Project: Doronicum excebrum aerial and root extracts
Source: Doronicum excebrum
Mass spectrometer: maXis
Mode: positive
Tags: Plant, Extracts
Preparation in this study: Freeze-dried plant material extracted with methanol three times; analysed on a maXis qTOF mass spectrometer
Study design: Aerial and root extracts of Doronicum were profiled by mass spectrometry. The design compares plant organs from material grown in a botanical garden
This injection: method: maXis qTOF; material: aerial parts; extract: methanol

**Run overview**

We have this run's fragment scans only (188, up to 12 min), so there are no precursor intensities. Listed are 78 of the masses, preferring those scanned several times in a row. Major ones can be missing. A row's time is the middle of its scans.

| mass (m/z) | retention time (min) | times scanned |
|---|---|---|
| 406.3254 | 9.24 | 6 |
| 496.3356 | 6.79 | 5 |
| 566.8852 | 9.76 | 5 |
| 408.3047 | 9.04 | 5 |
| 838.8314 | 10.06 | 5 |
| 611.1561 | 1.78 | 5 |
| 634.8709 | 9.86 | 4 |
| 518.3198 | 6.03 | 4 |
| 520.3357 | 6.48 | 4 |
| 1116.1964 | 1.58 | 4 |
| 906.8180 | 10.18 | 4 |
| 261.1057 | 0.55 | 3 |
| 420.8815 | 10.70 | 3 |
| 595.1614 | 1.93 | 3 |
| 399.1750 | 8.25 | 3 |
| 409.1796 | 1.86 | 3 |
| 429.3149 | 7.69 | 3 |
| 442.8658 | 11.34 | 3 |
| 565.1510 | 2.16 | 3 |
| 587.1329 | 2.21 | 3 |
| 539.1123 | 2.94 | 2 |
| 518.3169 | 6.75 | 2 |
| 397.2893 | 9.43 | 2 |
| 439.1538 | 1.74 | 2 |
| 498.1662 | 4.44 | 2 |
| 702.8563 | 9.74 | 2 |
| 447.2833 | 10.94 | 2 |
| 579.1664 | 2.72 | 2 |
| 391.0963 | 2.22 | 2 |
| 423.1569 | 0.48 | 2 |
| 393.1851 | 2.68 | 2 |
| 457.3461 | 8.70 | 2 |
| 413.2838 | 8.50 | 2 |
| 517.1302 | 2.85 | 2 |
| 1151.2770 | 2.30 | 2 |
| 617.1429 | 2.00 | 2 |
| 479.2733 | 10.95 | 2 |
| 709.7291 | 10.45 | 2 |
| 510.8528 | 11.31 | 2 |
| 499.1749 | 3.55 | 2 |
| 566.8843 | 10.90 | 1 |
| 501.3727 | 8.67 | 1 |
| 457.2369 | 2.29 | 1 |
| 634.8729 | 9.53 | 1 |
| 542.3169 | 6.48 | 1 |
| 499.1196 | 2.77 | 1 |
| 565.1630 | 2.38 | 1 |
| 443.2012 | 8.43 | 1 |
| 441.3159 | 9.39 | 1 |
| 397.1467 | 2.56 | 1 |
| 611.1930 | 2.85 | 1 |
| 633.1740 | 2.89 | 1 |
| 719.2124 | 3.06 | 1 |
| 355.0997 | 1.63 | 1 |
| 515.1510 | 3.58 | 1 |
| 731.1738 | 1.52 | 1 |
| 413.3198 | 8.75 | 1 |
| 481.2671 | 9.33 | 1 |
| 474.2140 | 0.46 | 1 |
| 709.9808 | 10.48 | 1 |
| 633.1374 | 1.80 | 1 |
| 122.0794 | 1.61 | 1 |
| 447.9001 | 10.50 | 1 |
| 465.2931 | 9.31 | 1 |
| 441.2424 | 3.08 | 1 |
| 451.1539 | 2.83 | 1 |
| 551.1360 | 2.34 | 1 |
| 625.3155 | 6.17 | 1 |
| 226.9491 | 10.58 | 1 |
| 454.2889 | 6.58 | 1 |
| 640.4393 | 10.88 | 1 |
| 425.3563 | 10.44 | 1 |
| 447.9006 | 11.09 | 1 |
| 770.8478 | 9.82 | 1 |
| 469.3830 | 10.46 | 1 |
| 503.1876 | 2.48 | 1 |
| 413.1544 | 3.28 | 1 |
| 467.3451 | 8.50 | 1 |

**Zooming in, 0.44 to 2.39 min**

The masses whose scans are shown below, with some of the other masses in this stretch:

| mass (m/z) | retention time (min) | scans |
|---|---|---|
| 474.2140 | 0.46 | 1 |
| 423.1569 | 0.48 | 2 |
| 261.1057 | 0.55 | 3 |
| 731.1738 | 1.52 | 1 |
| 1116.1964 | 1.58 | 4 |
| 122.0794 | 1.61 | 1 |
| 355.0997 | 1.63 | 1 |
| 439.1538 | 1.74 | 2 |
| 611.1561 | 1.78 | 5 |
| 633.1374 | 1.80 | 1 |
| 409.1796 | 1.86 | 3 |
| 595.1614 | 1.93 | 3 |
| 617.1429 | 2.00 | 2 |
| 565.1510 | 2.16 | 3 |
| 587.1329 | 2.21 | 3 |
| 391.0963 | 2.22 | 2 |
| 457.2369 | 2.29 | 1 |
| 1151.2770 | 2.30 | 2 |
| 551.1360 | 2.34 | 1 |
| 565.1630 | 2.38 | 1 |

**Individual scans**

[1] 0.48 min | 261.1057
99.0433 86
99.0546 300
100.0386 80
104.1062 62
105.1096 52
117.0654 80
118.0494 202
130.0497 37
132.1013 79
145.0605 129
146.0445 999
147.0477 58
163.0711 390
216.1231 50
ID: Best ion formula, uncertain: C10H17N2O6+.
Candidates for C10H16N2O6 [M+H]+, with the chance of each: Oxypinnatanine, NC(CC(O)C(=O)NC1OCC=C1CO)C(=O)O (29%); other (71%)
Peak formulas, by exact mass: 99.0433: C5H7O2+; 99.0546: C4H7N2O+; 100.0386: C4H6NO2+; 104.1062: C5H14NO+; 117.0654: C4H9N2O2+; 118.0494: C4H8NO3+; 132.1013: C6H14NO2+; 145.0605: C5H9N2O3+; 146.0445: C5H8NO4+; 163.0711: C5H11N2O4+ (loss of C5H6O2)

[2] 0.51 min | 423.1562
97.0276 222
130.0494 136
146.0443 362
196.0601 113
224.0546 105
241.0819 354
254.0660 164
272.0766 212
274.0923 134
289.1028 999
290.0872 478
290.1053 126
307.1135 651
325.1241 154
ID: C16H27N2O11+; most likely C16H26N2O11 as [M+H]+. No structure assigned.
Peak formulas, by exact mass: 97.0276: C5H5O2+; 130.0494: C5H8NO3+; 146.0443: C5H8NO4+; 196.0601: C9H10NO4+; 224.0546: C10H10NO5+; 241.0819: C10H13N2O5+; 272.0766: C11H14NO7+; 274.0923: C11H16NO7+; 289.1028: C11H17N2O7+; 290.0872: C11H16NO8+; 307.1135: C11H19N2O8+; 325.1241: C11H21N2O9+ (loss of C5H6O2)

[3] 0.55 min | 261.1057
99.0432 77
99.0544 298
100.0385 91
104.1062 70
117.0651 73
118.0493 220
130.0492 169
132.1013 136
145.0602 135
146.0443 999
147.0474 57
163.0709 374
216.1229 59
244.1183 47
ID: Best ion formula, uncertain: C10H17N2O6+.
Candidates for C10H16N2O6 [M+H]+, with the chance of each: Oxypinnatanine, NC(CC(O)C(=O)NC1OCC=C1CO)C(=O)O (29%); other (71%)
Peak formulas, by exact mass: 99.0432: C5H7O2+; 99.0544: C4H7N2O+; 100.0385: C4H6NO2+; 104.1062: C5H14NO+; 117.0651: C4H9N2O2+; 118.0493: C4H8NO3+; 130.0492: C5H8NO3+; 132.1013: C6H14NO2+; 145.0602: C5H9N2O3+; 146.0443: C5H8NO4+; 163.0709: C5H11N2O4+ (loss of C5H6O2)

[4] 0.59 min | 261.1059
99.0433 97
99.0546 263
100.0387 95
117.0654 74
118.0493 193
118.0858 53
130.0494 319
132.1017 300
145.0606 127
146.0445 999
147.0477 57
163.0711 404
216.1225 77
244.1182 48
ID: Best ion formula, uncertain: C10H17N2O6+.
Candidates for C10H16N2O6 [M+H]+, with the chance of each: Oxypinnatanine, NC(CC(O)C(=O)NC1OCC=C1CO)C(=O)O (29%); other (71%)
Peak formulas, by exact mass: 99.0433: C5H7O2+; 99.0546: C4H7N2O+; 100.0387: C4H6NO2+; 117.0654: C4H9N2O2+; 118.0493: C4H8NO3+; 118.0858: C5H12NO2+; 130.0494: C5H8NO3+; 132.1017: C6H14NO2+; 145.0606: C5H9N2O3+; 146.0445: C5H8NO4+; 163.0711: C5H11N2O4+ (loss of C5H6O2)

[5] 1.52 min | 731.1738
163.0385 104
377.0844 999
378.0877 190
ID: Composition C32H36NaO18+; not identified further. Likely class: Organooxygen compounds.
Peak formulas, by exact mass: 163.0385: C9H7O3+

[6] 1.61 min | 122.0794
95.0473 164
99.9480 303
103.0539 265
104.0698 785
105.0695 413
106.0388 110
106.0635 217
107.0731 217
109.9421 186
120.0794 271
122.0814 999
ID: Mass differences fit H2O to 104.0698. Low-mass fragments fit 104.0698 C4H10NO2+.

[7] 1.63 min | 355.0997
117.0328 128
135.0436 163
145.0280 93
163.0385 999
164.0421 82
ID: C16H18O9, seen as [M+H]+. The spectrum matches Chlorogenic Acid, O=C(C=Cc1ccc(O)c(O)c1)OC1CC(O)(C(=O)O)CC(O)C1O (MSI level 2). The isomer Cryptochlorogenic acid (O=C(C=Cc1ccc(O)c(O)c1)OC1C(O)CC(O)(C(=O)O)CC1O) fits about as well.
Peak formulas, by exact mass: 117.0328: C8H5O+; 135.0436: C8H7O2+; 145.0280: C9H5O2+; 163.0385: C9H7O3+

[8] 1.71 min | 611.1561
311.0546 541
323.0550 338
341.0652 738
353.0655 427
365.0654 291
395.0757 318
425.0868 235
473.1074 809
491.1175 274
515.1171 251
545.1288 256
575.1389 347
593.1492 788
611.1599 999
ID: Tentative: Luteolin 6-C-glucoside 8-C-arabinoside (C27H30O16, [M+H]+), O=c1cc(-c2ccc(O)c(O)c2)oc2c(C3OC(CO)C(O)C(O)C3O)c(O)c(C3OC(CO)C(O)C(O)C3O)c(O)c12, or a close isomer.
Peak formulas, by exact mass: 323.0550: C18H11O6+; 341.0652: C18H13O7+; 353.0655: C19H13O7+; 473.1074: C23H21O11+; 491.1175: C23H23O12+; 515.1171: C25H23O12+; 545.1288: C26H25O13+; 593.1492: C27H29O15+ (loss of H2O); 611.1599: precursor

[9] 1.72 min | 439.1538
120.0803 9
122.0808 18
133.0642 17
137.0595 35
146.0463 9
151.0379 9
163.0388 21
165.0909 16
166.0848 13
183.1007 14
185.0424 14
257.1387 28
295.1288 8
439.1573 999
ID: Low-mass fragments fit 122.0808 C4H12NO3+, 120.0803 C8H10N+.

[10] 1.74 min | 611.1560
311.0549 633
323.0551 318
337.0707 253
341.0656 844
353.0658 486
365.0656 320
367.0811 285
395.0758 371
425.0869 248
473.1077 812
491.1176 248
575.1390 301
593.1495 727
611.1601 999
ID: Formula C27H30O16, ion [M+H]+. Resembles Luteolin 6-C-glucoside 8-C-arabinoside (O=c1cc(-c2ccc(O)c(O)c2)oc2c(C3OC(CO)C(O)C(O)C3O)c(O)c(C3OC(CO)C(O)C(O)C3O)c(O)c12) but not peak for peak; possibly an isomer.
Peak formulas, by exact mass: 323.0551: C18H11O6+; 337.0707: C19H13O6+; 341.0656: C18H13O7+; 353.0658: C19H13O7+; 367.0811: C20H15O7+; 473.1077: C23H21O11+; 491.1176: C23H23O12+; 593.1495: C27H29O15+ (loss of H2O); 611.1601: precursor

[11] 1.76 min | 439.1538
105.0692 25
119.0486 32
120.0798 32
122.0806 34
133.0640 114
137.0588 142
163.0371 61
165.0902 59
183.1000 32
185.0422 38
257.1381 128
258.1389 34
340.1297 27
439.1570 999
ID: Low-mass fragments fit 122.0806 C4H12NO3+, 120.0798 C8H10N+, 105.0692 C8H9+.

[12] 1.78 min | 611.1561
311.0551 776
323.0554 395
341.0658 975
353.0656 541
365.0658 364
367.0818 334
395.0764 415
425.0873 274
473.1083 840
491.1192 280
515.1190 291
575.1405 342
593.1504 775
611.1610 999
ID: Level 3: C27H30O16 | [M+H]+ | Luteolin 6-C-glucoside 8-C-arabinoside or isomer | O=c1cc(-c2ccc(O)c(O)c2)oc2c(C3OC(CO)C(O)C(O)C3O)c(O)c(C3OC(CO)C(O)C(O)C3O)c(O)c12.
Peak formulas, by exact mass: 323.0554: C18H11O6+; 341.0658: C18H13O7+; 353.0656: C19H13O7+; 367.0818: C20H15O7+; 473.1083: C23H21O11+; 491.1192: C23H23O12+; 515.1190: C25H23O12+; 575.1405: C27H27O14+ (loss of 2 H2O); 593.1504: C27H29O15+ (loss of H2O); 611.1610: precursor

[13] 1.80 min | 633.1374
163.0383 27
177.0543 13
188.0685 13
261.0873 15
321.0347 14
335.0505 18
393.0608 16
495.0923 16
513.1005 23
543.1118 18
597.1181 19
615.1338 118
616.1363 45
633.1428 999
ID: Appears at about the same time as scan 8, and the two masses fit one molecule, C27H30O16, as [M+H]+ there and [M+Na]+ here. So this ion is probably C27H30NaO16+.
Peak formulas, by exact mass: 163.0383: C9H7O3+; 177.0543: C10H9O3+; 261.0873: C16H14NaO2+; 321.0347: C16H10NaO6+; 335.0505: C17H12NaO6+; 633.1428: precursor

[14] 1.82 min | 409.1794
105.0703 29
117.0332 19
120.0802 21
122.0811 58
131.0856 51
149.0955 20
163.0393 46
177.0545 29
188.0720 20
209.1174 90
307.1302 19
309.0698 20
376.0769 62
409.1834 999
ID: Low-mass fragments fit 149.0955 C10H13O+, 131.0856 C10H11+, 122.0811 C4H12NO3+, 120.0802 C8H10N+, 105.0703 C8H9+.

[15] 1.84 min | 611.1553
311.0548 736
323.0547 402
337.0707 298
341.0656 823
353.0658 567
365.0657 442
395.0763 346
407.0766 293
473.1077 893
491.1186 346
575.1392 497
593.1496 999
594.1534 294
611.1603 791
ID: Level 3: C27H30O16 | [M+H]+ | Luteolin 6-C-glucoside 8-C-arabinoside or isomer | O=c1cc(-c2ccc(O)c(O)c2)oc2c(C3OC(CO)C(O)C(O)C3O)c(O)c(C3OC(CO)C(O)C(O)C3O)c(O)c12.
Peak formulas, by exact mass: 323.0547: C18H11O6+; 337.0707: C19H13O6+; 341.0656: C18H13O7+; 353.0658: C19H13O7+; 473.1077: C23H21O11+; 491.1186: C23H23O12+; 593.1496: C27H29O15+ (loss of H2O); 611.1603: precursor

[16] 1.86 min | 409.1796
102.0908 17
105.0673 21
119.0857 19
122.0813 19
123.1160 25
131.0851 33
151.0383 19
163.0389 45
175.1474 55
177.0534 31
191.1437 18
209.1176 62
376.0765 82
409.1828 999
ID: Low-mass fragments fit 131.0851 C10H11+, 123.1160 C9H15+, 122.0813 C4H12NO3+, 119.0857 C9H11+.

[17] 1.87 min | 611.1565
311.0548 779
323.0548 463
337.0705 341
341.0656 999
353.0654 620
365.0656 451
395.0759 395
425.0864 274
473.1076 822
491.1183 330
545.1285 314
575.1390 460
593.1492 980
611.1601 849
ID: Tentative: Luteolin 6-C-glucoside 8-C-arabinoside (C27H30O16, [M+H]+), O=c1cc(-c2ccc(O)c(O)c2)oc2c(C3OC(CO)C(O)C(O)C3O)c(O)c(C3OC(CO)C(O)C(O)C3O)c(O)c12, or a close isomer.
Peak formulas, by exact mass: 323.0548: C18H11O6+; 337.0705: C19H13O6+; 341.0656: C18H13O7+; 353.0654: C19H13O7+; 473.1076: C23H21O11+; 491.1183: C23H23O12+; 545.1285: C26H25O13+; 593.1492: C27H29O15+ (loss of H2O); 611.1601: precursor

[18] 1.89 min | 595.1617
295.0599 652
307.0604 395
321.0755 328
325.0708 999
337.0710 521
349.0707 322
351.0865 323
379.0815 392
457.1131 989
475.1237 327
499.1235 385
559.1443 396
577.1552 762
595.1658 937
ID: [M+H]+, C27H30O15, O=c1cc(-c2ccc(O)cc2)oc2c(C3OC(CO)C(O)C(O)C3O)c(O)c(C3OC(CO)C(O)C(O)C3O)c(O)c12, Vicenin 2 [level 2] The isomer 5,7-dihydroxy-3-(4-hydroxyphenyl)-6,8-bis[3,4,5-trihydroxy-6-(hydroxymethyl)oxan-2-yl]chromen-4-one (O=c1c(-c2ccc(O)cc2)coc2c(C3OC(CO)C(O)C(O)C3O)c(O)c(C3OC(CO)C(O)C(O)C3O)c(O)c12) fits about as well.
Peak formulas, by exact mass: 295.0599: C17H11O5+; 307.0604: C18H11O5+; 321.0755: C19H13O5+; 325.0708: C18H13O6+; 337.0710: C19H13O6+; 351.0865: C20H15O6+; 457.1131: C23H21O10+; 475.1237: C23H23O11+; 499.1235: C25H23O11+; 559.1443: C27H27O13+ (loss of 2 H2O); 577.1552: C27H29O14+ (loss of H2O); 595.1658: precursor

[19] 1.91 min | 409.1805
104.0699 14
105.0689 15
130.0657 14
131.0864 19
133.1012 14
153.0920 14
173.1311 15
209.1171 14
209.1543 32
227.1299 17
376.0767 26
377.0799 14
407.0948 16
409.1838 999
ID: Low-mass fragments fit 133.1012 C10H13+, 105.0689 C8H9+, 104.0699 C4H10NO2+.

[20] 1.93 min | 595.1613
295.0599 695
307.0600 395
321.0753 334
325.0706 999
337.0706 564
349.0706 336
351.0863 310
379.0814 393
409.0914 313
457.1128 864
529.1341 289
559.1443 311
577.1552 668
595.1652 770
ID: Level 2: Vicenin 2 | C27H30O15 | [M+H]+ | O=c1cc(-c2ccc(O)cc2)oc2c(C3OC(CO)C(O)C(O)C3O)c(O)c(C3OC(CO)C(O)C(O)C3O)c(O)c12 The isomer 5,7-dihydroxy-3-(4-hydroxyphenyl)-6,8-bis[3,4,5-trihydroxy-6-(hydroxymethyl)oxan-2-yl]chromen-4-one (O=c1c(-c2ccc(O)cc2)coc2c(C3OC(CO)C(O)C(O)C3O)c(O)c(C3OC(CO)C(O)C(O)C3O)c(O)c12) fits about as well.
Peak formulas, by exact mass: 295.0599: C17H11O5+; 307.0600: C18H11O5+; 321.0753: C19H13O5+; 325.0706: C18H13O6+; 337.0706: C19H13O6+; 351.0863: C20H15O6+; 457.1128: C23H21O10+; 529.1341: C26H25O12+; 559.1443: C27H27O13+ (loss of 2 H2O); 577.1552: C27H29O14+ (loss of H2O); 595.1652: precursor

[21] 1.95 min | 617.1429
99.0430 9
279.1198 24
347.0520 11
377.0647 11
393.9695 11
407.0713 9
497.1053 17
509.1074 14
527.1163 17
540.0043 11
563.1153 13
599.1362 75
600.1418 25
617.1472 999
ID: Comes out with scan 18, and together they fit one molecule, C27H30O15, as [M+H]+ there and [M+Na]+ here. [M+Na]+ of C27H30O15, probably Vicenin 2, O=c1cc(-c2ccc(O)cc2)oc2c(C3OC(CO)C(O)C(O)C3O)c(O)c(C3OC(CO)C(O)C(O)C3O)c(O)c12.
Candidates for C27H30O15 [M+Na]+, with the chance of each: Vicenin 2, O=c1cc(-c2ccc(O)cc2)oc2c(C3OC(CO)C(O)C(O)C3O)c(O)c(C3OC(CO)C(O)C(O)C3O)c(O)c12 (81%); O=c1c(-c2ccc(O)cc2)coc2c(C3OC(CO)C(O)C(O)C3O)c(O)c(C3OC(CO)C(O)C(O)C3O)c(O)c12 (9%); other (10%)
Peak formulas, by exact mass: 99.0430: C5H7O2+; 279.1198: C13H20NaO5+; 347.0520: C18H12NaO6+; 407.0713: C20H16NaO8+; 509.1074: C26H21O11+; 599.1362: C27H28NaO14+ (loss of H2O); 617.1472: precursor

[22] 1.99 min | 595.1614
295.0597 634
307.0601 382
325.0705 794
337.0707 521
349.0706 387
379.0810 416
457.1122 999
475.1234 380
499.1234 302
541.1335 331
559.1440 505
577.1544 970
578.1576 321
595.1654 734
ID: C27H30O15, seen as [M+H]+. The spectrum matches Vicenin 2, O=c1cc(-c2ccc(O)cc2)oc2c(C3OC(CO)C(O)C(O)C3O)c(O)c(C3OC(CO)C(O)C(O)C3O)c(O)c12 (MSI level 2). Isomers are not excluded.
Peak formulas, by exact mass: 295.0597: C17H11O5+; 307.0601: C18H11O5+; 325.0705: C18H13O6+; 337.0707: C19H13O6+; 457.1122: C23H21O10+; 475.1234: C23H23O11+; 499.1234: C25H23O11+; 541.1335: C27H25O12+ (loss of 3 H2O); 559.1440: C27H27O13+ (loss of 2 H2O); 577.1544: C27H29O14+ (loss of H2O); 595.1654: precursor

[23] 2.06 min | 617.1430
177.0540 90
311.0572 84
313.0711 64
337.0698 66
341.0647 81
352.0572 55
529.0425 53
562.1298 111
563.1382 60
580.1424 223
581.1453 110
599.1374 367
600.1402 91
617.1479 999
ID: Elutes with scan 18, and the two masses fit one molecule, C27H30O15, as [M+H]+ there and [M+Na]+ here. [M+Na]+ of C27H30O15; probably Vicenin 2, O=c1cc(-c2ccc(O)cc2)oc2c(C3OC(CO)C(O)C(O)C3O)c(O)c(C3OC(CO)C(O)C(O)C3O)c(O)c12 or a near isomer.
Candidates for C27H30O15 [M+Na]+, with the chance of each: Vicenin 2, O=c1cc(-c2ccc(O)cc2)oc2c(C3OC(CO)C(O)C(O)C3O)c(O)c(C3OC(CO)C(O)C(O)C3O)c(O)c12 (48%); O=c1c(-c2ccc(O)cc2)coc2c(C3OC(CO)C(O)C(O)C3O)c(O)c(C3OC(CO)C(O)C(O)C3O)c(O)c12 (17%); O=c1c(C2OC(CO)C(O)C(O)C2O)c(-c2ccc(O)c(O)c2)oc2cc(C3OC(CO)C(O)C(O)C3O)cc(O)c12 (6%); O=C(C=Cc1ccc(O)cc1)C1=C(O)C2=C(OC3C2OC(CO)C(O)C3O)C(O)(C2OC(CO)C(O)C(O)C2O)C1=O (5%); chrysoeriol C-hexoside-C-pentoside, COc1cc(-c2cc(=O)c3c(O)cc(O)c(C4OC(CO)C(O)C(O)C4O)c3o2)cc(C2OC(O)C(O)C2CO)c1O (5%); other (19%)
Peak formulas, by exact mass: 177.0540: C10H9O3+; 311.0572: C8H16NaO11+; 313.0711: C17H13O6+; 337.0698: C19H13O6+; 341.0647: C18H13O7+; 352.0572: C19H12O7+•; 580.1424: C26H28O15+•; 599.1374: C27H28NaO14+ (loss of H2O); 617.1479: precursor

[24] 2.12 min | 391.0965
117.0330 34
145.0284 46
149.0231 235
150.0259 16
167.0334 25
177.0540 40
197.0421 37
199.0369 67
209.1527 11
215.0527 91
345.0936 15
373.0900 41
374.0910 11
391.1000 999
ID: C17H20O9, [M+Na]+: 3-O-Feruloylquinic acid or an isomer (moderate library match). OC1(C(=O)O)CC(O)C(O)C(OC(=O)C=Cc2ccc(O)c(OC)c2)C1.
Peak formulas, by exact mass: 145.0284: C9H5O2+; 149.0231: C8H5O3+; 177.0540: C10H9O3+; 197.0421: C7H10NaO5+; 199.0369: C10H8NaO3+; 215.0527: C7H12NaO6+; 345.0936: C16H18NaO7+ (loss of CH2O2); 373.0900: C17H18NaO8+ (loss of H2O); 391.1000: precursor

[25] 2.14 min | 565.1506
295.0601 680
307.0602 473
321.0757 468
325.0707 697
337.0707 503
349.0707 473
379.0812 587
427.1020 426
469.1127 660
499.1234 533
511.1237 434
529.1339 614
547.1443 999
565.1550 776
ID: Schaftoside, O=c1cc(-c2ccc(O)cc2)oc2c(C3OCC(O)C(O)C3O)c(O)c(C3OC(CO)C(O)C(O)C3O)c(O)c12 or a close isomer (C26H28O14, [M+H]+).
Candidates for C26H28O14 [M+H]+, with the chance of each: Schaftoside, O=c1cc(-c2ccc(O)cc2)oc2c(C3OCC(O)C(O)C3O)c(O)c(C3OC(CO)C(O)C(O)C3O)c(O)c12 (8%); Isoschaftoside, O=c1cc(-c2ccc(O)cc2)oc2c(C3OC(CO)C(O)C(O)C3O)c(O)c(C3OCC(O)C(O)C3O)c(O)c12 (4%); Apigenin 6-C-glucoside 8-C-arabinoside, O=c1cc(-c2ccc(O)cc2)oc2c(C3OC(CO)C(O)C3O)c(O)c(C3OC(CO)C(O)C(O)C3O)c(O)c12 (4%); other (84%)
Peak formulas, by exact mass: 295.0601: C17H11O5+; 307.0602: C18H11O5+; 321.0757: C19H13O5+; 325.0707: C18H13O6+; 337.0707: C19H13O6+; 427.1020: C22H19O9+; 469.1127: C24H21O10+; 499.1234: C25H23O11+; 511.1237: C26H23O11+ (loss of 3 H2O); 529.1339: C26H25O12+ (loss of 2 H2O); 547.1443: C26H27O13+ (loss of H2O); 565.1550: precursor

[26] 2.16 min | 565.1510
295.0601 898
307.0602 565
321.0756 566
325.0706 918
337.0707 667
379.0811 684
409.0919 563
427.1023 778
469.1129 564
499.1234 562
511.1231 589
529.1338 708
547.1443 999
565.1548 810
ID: Schaftoside, O=c1cc(-c2ccc(O)cc2)oc2c(C3OCC(O)C(O)C3O)c(O)c(C3OC(CO)C(O)C(O)C3O)c(O)c12 or a close isomer (C26H28O14, [M+H]+).
Candidates for C26H28O14 [M+H]+, with the chance of each: Schaftoside, O=c1cc(-c2ccc(O)cc2)oc2c(C3OCC(O)C(O)C3O)c(O)c(C3OC(CO)C(O)C(O)C3O)c(O)c12 (8%); Isoschaftoside, O=c1cc(-c2ccc(O)cc2)oc2c(C3OC(CO)C(O)C(O)C3O)c(O)c(C3OCC(O)C(O)C3O)c(O)c12 (4%); Apigenin 6-C-glucoside 8-C-arabinoside, O=c1cc(-c2ccc(O)cc2)oc2c(C3OC(CO)C(O)C3O)c(O)c(C3OC(CO)C(O)C(O)C3O)c(O)c12 (4%); other (84%)
Peak formulas, by exact mass: 295.0601: C17H11O5+; 307.0602: C18H11O5+; 321.0756: C19H13O5+; 325.0706: C18H13O6+; 337.0707: C19H13O6+; 427.1023: C22H19O9+; 469.1129: C24H21O10+; 499.1234: C25H23O11+; 511.1231: C26H23O11+ (loss of 3 H2O); 529.1338: C26H25O12+ (loss of 2 H2O); 547.1443: C26H27O13+ (loss of H2O); 565.1548: precursor

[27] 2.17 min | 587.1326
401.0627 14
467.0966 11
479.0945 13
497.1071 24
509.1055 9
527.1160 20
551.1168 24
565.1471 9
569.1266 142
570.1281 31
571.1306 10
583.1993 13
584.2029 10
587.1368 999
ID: Appears at about the same time as scan 25, and the two masses fit one molecule, C26H28O14, as [M+H]+ there and [M+Na]+ here. Tentatively Schaftoside, O=c1cc(-c2ccc(O)cc2)oc2c(C3OCC(O)C(O)C3O)c(O)c(C3OC(CO)C(O)C(O)C3O)c(O)c12 (C26H28O14, [M+Na]+).
Candidates for C26H28O14 [M+Na]+, with the chance of each: Schaftoside, O=c1cc(-c2ccc(O)cc2)oc2c(C3OCC(O)C(O)C3O)c(O)c(C3OC(CO)C(O)C(O)C3O)c(O)c12 (57%); Isoschaftoside, O=c1cc(-c2ccc(O)cc2)oc2c(C3OC(CO)C(O)C(O)C3O)c(O)c(C3OCC(O)C(O)C3O)c(O)c12 (11%); COc1ccc(-c2cc(=O)c3c(O)c(C4OCC(O)C(O)C4O)c(O)c(C4OCC(O)C(O)C4O)c3o2)cc1O (3%); other (29%)
Peak formulas, by exact mass: 401.0627: C23H13O7+; 467.0966: C24H19O10+; 497.1071: C25H21O11+; 569.1266: C26H26NaO13+ (loss of H2O); 587.1368: precursor

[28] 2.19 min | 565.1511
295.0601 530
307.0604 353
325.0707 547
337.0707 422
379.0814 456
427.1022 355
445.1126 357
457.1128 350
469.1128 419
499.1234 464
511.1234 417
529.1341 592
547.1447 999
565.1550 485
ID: Schaftoside, O=c1cc(-c2ccc(O)cc2)oc2c(C3OCC(O)C(O)C3O)c(O)c(C3OC(CO)C(O)C(O)C3O)c(O)c12 or a close isomer (C26H28O14, [M+H]+).
Candidates for C26H28O14 [M+H]+, with the chance of each: Schaftoside, O=c1cc(-c2ccc(O)cc2)oc2c(C3OCC(O)C(O)C3O)c(O)c(C3OC(CO)C(O)C(O)C3O)c(O)c12 (8%); Isoschaftoside, O=c1cc(-c2ccc(O)cc2)oc2c(C3OC(CO)C(O)C(O)C3O)c(O)c(C3OCC(O)C(O)C3O)c(O)c12 (4%); Apigenin 6-C-glucoside 8-C-arabinoside, O=c1cc(-c2ccc(O)cc2)oc2c(C3OC(CO)C(O)C3O)c(O)c(C3OC(CO)C(O)C(O)C3O)c(O)c12 (4%); other (84%)
Peak formulas, by exact mass: 295.0601: C17H11O5+; 307.0604: C18H11O5+; 325.0707: C18H13O6+; 337.0707: C19H13O6+; 427.1022: C22H19O9+; 445.1126: C22H21O10+; 457.1128: C23H21O10+; 469.1128: C24H21O10+; 499.1234: C25H23O11+; 511.1234: C26H23O11+ (loss of 3 H2O); 529.1341: C26H25O12+ (loss of 2 H2O); 547.1447: C26H27O13+ (loss of H2O); 565.1550: precursor

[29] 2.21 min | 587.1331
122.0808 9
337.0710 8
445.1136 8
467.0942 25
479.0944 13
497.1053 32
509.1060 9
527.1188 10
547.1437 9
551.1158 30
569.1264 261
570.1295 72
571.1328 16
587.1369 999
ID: Comes out with scan 25, and together they fit one molecule, C26H28O14, as [M+H]+ there and [M+Na]+ here. So this ion is probably C26H28NaO14+.
Peak formulas, by exact mass: 569.1264: C26H26NaO13+ (loss of H2O); 587.1369: precursor

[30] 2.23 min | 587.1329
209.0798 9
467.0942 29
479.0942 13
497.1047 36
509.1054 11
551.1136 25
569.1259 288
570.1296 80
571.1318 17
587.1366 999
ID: Elutes with scan 25, and the two masses fit one molecule, C26H28O14, as [M+H]+ there and [M+Na]+ here. Tentatively Schaftoside, O=c1cc(-c2ccc(O)cc2)oc2c(C3OCC(O)C(O)C3O)c(O)c(C3OC(CO)C(O)C(O)C3O)c(O)c12 (C26H28O14, [M+Na]+).
Candidates for C26H28O14 [M+Na]+, with the chance of each: Schaftoside, O=c1cc(-c2ccc(O)cc2)oc2c(C3OCC(O)C(O)C3O)c(O)c(C3OC(CO)C(O)C(O)C3O)c(O)c12 (59%); Isoschaftoside, O=c1cc(-c2ccc(O)cc2)oc2c(C3OC(CO)C(O)C(O)C3O)c(O)c(C3OCC(O)C(O)C3O)c(O)c12 (11%); COc1ccc(-c2cc(=O)c3c(O)c(C4OCC(O)C(O)C4O)c(O)c(C4OCC(O)C(O)C4O)c3o2)cc1O (3%); other (27%)
Peak formulas, by exact mass: 569.1259: C26H26NaO13+ (loss of H2O); 587.1366: precursor

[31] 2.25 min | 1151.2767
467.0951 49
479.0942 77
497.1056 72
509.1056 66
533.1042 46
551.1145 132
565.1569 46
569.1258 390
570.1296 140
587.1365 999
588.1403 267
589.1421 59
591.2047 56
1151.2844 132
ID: Composition C52H56NaO28+; not identified further. Much of the strong signal is not assigned to this ion.

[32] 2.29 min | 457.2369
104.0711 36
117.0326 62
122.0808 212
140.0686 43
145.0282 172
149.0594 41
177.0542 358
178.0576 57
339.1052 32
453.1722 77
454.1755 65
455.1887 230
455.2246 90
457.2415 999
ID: Low-mass fragments fit 122.0808 C4H12NO3+, 104.0711 C4H10NO2+.

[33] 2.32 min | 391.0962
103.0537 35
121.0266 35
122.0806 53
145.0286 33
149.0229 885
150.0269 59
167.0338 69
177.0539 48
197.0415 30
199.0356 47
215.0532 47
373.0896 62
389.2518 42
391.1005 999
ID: Best ion formula, uncertain: C17H20NaO9+.
Peak formulas, by exact mass: 149.0229: C8H5O3+; 167.0338: C8H7O4+; 177.0539: C10H9O3+; 199.0356: C10H8NaO3+; 373.0896: C17H18NaO8+ (loss of H2O); 391.1005: precursor

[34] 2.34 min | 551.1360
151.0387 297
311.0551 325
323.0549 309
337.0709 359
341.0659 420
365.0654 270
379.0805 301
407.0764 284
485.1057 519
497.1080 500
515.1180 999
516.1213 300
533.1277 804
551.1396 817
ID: C25H27O14+; most likely C25H26O14 as [M+H]+. No structure assigned.
Candidates for C25H26O14 [M+H]+, with the chance of each: 6,8-Di-C-arabionopyranosylluteolin, O=c1cc(-c2ccc(O)c(O)c2)oc2c(C3OCC(O)C(O)C3O)c(O)c(C3OCC(O)C(O)C3O)c(O)c12 (25%); other (75%)
Peak formulas, by exact mass: 151.0387: C8H7O3+; 311.0551: C17H11O6+; 323.0549: C18H11O6+; 337.0709: C19H13O6+; 341.0659: C18H13O7+; 407.0764: C22H15O8+; 485.1057: C24H21O11+; 497.1080: C25H21O11+ (loss of 3 H2O); 515.1180: C25H23O12+ (loss of 2 H2O); 533.1277: C25H25O13+ (loss of H2O); 551.1396: precursor

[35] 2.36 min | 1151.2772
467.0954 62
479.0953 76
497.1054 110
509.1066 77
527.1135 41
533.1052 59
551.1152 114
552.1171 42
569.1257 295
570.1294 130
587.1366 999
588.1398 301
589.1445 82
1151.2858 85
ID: Composition C52H56NaO28+; not identified further. Much of the strong signal is not assigned to this ion.

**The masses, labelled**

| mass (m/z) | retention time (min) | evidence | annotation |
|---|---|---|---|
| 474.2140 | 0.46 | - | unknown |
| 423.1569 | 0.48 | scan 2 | probably C16H26N2O11 [M+H]+ |
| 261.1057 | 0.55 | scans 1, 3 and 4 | tentatively C10H17N2O6+ |
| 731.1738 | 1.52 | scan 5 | C32H36NaO18+ |
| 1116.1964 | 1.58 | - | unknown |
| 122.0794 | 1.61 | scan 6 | unknown |
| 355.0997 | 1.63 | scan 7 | putatively Chlorogenic Acid or an isomer, C16H18O9 [M+H]+ |
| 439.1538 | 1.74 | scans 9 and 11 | unknown |
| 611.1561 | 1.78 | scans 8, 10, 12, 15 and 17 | tentatively Luteolin 6-C-glucoside 8-C-arabinoside or an isomer, C27H30O16 [M+H]+ |
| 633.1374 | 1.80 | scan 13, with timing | probably [M+Na]+ of the molecule that gives 611.1561 (tentatively Luteolin 6-C-glucoside 8-C-arabinoside or an isomer) |
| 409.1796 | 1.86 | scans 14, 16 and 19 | unknown |
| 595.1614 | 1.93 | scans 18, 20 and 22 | putatively Vicenin 2 or an isomer, C27H30O15 [M+H]+ |
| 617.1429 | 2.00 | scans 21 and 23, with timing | probably [M+Na]+ of the molecule that gives 595.1614 (putatively Vicenin 2 or an isomer) |
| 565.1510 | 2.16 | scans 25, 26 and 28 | Schaftoside or an isomer, C26H28O14 [M+H]+ |
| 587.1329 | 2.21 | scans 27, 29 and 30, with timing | probably [M+Na]+ of the molecule that gives 565.1510 (Schaftoside or an isomer) |
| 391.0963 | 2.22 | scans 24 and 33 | tentatively 3-O-Feruloylquinic acid or an isomer, C17H20O9 [M+Na]+ |
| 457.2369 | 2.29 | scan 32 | unknown |
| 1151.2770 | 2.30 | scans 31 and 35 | probably C52H56NaO28+ (the spectrum may be mixed) |
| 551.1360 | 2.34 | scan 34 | probably C25H26O14 [M+H]+ |
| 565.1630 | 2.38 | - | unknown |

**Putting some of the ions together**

- At 1.78 min, 2 masses probably come from one molecule, tentatively Luteolin 6-C-glucoside 8-C-arabinoside or an isomer (C27H30O16): 611.1561 [M+H]+ and 633.1374 [M+Na]+.
- At 1.93 min, 2 masses probably come from one molecule, putatively Vicenin 2 or an isomer (C27H30O15): 595.1614 [M+H]+ and 617.1429 [M+Na]+.
- At 2.16 min, 2 masses probably come from one molecule, Schaftoside or an isomer (C26H28O14): 565.1510 [M+H]+ and 587.1329 [M+Na]+.